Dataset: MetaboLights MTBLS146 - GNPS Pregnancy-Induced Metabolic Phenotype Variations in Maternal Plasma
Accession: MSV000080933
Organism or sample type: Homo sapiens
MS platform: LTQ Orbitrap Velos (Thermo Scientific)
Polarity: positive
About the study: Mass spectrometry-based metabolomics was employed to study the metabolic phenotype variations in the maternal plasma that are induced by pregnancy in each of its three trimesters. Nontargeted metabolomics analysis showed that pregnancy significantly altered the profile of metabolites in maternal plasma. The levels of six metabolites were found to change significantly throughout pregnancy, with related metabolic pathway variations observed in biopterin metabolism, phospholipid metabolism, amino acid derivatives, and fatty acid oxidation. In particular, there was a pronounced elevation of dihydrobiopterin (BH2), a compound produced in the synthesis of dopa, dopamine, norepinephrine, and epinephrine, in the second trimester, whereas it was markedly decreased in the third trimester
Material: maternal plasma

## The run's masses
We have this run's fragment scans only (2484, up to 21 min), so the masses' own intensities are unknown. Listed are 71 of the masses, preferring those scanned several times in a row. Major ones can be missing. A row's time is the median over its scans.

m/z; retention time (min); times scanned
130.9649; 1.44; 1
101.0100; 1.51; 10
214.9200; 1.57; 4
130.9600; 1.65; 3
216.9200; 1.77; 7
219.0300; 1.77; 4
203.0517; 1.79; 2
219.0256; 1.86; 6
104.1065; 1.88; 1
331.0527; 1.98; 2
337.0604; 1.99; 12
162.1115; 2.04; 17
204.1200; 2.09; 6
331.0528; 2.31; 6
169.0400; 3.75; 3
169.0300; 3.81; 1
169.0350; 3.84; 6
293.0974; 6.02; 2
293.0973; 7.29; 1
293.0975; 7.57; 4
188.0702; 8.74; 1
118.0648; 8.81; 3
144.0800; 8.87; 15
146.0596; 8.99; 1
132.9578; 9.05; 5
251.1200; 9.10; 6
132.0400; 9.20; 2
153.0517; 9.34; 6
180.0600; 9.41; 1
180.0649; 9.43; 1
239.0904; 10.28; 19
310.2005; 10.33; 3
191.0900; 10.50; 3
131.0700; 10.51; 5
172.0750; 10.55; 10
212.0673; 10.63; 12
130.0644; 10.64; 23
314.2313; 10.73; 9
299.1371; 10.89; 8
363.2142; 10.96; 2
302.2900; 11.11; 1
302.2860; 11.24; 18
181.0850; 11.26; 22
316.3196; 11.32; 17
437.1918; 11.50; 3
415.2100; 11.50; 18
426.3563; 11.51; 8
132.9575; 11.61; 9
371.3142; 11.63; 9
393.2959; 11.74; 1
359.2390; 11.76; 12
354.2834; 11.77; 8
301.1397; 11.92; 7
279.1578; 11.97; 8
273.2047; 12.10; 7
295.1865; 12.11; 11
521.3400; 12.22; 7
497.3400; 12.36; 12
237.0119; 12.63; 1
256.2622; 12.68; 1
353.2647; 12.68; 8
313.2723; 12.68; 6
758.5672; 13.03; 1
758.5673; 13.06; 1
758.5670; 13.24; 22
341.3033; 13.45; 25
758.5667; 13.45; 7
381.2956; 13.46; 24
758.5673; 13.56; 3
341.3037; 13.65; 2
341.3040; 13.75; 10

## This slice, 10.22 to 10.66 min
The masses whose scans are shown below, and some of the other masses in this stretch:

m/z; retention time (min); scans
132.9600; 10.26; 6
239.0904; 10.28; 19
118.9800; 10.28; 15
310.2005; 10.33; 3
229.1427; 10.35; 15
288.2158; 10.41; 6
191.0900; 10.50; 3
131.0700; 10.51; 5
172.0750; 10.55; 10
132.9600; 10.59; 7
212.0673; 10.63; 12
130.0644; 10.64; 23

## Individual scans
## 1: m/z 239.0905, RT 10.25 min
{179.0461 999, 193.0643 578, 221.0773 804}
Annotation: Ion formula probably C12H15O5+. This scan alone may not settle the call. Some main peaks are unassigned, so the spectrum may be mixed.

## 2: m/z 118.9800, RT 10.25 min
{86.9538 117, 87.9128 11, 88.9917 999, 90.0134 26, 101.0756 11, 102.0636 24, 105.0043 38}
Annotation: Reads as inorganic or metal-containing ion. This scan alone may not settle the call.

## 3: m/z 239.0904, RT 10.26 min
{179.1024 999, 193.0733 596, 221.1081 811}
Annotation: Ion formula probably C12H15O5+. This scan alone may not settle the call. Some main peaks are unassigned, so the spectrum may be mixed.

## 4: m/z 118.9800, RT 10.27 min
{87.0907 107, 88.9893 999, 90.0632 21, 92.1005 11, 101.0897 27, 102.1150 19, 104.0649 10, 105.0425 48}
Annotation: Reads as inorganic or metal-containing ion. This scan alone may not settle the call.

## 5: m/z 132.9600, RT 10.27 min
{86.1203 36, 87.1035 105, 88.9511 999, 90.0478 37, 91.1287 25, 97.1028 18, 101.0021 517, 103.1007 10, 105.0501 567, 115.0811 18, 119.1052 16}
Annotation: Reads as inorganic or metal-containing ion. This scan alone may not settle the call.

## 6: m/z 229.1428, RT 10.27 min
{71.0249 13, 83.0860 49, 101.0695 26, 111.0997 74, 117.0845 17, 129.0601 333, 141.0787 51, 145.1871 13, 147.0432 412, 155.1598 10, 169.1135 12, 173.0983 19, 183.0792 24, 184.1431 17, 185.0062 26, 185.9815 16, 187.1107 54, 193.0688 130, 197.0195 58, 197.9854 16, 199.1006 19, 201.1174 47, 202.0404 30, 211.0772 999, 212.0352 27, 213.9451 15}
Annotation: Ion formula probably C12H21O4+. This scan alone may not settle the call. Some main peaks are unassigned, so the spectrum may be mixed.

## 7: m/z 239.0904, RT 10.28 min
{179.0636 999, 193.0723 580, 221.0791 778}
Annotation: Ion formula probably C12H15O5+. This scan alone may not settle the call. Some main peaks are unassigned, so the spectrum may be mixed.

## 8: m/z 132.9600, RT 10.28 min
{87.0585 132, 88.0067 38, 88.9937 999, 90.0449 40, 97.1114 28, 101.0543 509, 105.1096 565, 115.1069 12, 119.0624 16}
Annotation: Reads as inorganic or metal-containing ion. This scan alone may not settle the call.

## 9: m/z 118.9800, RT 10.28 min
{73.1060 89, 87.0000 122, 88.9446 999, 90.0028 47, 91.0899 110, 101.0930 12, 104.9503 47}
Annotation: Reads as inorganic or metal-containing ion. This scan alone may not settle the call.

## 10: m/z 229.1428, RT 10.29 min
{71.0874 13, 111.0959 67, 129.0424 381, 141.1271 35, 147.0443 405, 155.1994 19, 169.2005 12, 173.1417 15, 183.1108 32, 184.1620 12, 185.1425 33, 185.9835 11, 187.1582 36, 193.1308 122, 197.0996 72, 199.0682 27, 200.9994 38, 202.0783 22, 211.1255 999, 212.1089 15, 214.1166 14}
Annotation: Ion formula probably C12H21O4+. This scan alone may not settle the call. Some main peaks are unassigned, so the spectrum may be mixed.

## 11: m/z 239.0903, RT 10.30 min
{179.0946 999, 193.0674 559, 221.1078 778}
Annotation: Ion formula probably C12H15O5+. This scan alone may not settle the call. Some main peaks are unassigned, so the spectrum may be mixed.

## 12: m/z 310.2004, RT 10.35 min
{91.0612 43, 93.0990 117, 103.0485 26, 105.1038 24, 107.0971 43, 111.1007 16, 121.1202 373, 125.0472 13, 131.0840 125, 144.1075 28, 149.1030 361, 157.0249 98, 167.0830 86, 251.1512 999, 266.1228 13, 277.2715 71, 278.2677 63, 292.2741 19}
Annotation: Ion formula probably C15H29NNaO4+. This ion alone may not settle the call.

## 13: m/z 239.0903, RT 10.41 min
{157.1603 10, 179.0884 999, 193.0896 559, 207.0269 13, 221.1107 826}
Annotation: Ion formula probably C12H15O5+. This scan alone may not settle the call. Some main peaks are unassigned, so the spectrum may be mixed.

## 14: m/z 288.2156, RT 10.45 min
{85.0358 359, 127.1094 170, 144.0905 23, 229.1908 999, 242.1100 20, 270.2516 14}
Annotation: Ion formula probably C15H30NO4+. This scan alone may not settle the call. Some main peaks are unassigned, so the spectrum may be mixed.

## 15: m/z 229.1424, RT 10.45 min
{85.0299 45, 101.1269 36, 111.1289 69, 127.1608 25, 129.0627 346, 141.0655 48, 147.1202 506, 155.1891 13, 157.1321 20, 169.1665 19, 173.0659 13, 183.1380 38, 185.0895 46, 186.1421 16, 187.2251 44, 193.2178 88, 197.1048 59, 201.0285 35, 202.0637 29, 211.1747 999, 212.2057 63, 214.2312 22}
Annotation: Ion formula probably C12H21O4+. This scan alone may not settle the call. Some main peaks are unassigned, so the spectrum may be mixed.

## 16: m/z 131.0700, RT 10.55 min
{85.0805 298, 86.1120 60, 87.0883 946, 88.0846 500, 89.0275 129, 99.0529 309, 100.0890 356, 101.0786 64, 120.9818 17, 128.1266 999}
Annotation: Ion formula probably C6H11O3+. Some main peaks are unassigned, so the spectrum may be mixed.

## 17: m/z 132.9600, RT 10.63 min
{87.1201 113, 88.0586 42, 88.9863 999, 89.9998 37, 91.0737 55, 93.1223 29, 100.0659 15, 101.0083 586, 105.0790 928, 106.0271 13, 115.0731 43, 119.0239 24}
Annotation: Reads as inorganic or metal-containing ion. This scan alone may not settle the call.

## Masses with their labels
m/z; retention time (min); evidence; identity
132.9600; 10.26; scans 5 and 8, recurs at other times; probably an inorganic or metal-containing ion (perhaps background, or a peak's tail)
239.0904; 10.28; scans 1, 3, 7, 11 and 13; tentatively C12H15O5+ (the spectrum may be mixed)
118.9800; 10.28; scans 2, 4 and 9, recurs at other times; probably an inorganic or metal-containing ion (perhaps background, or a peak's tail)
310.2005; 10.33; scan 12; tentatively C15H29NNaO4+
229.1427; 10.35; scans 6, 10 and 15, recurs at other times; tentatively C12H21O4+ (the spectrum may be mixed) (perhaps background, or a peak's tail)
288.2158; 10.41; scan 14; tentatively C15H30NO4+ (the spectrum may be mixed)
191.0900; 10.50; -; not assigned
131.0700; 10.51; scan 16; tentatively C6H11O3+ (the spectrum may be mixed)
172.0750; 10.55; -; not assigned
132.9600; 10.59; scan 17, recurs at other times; probably an inorganic or metal-containing ion (perhaps background, or a peak's tail)
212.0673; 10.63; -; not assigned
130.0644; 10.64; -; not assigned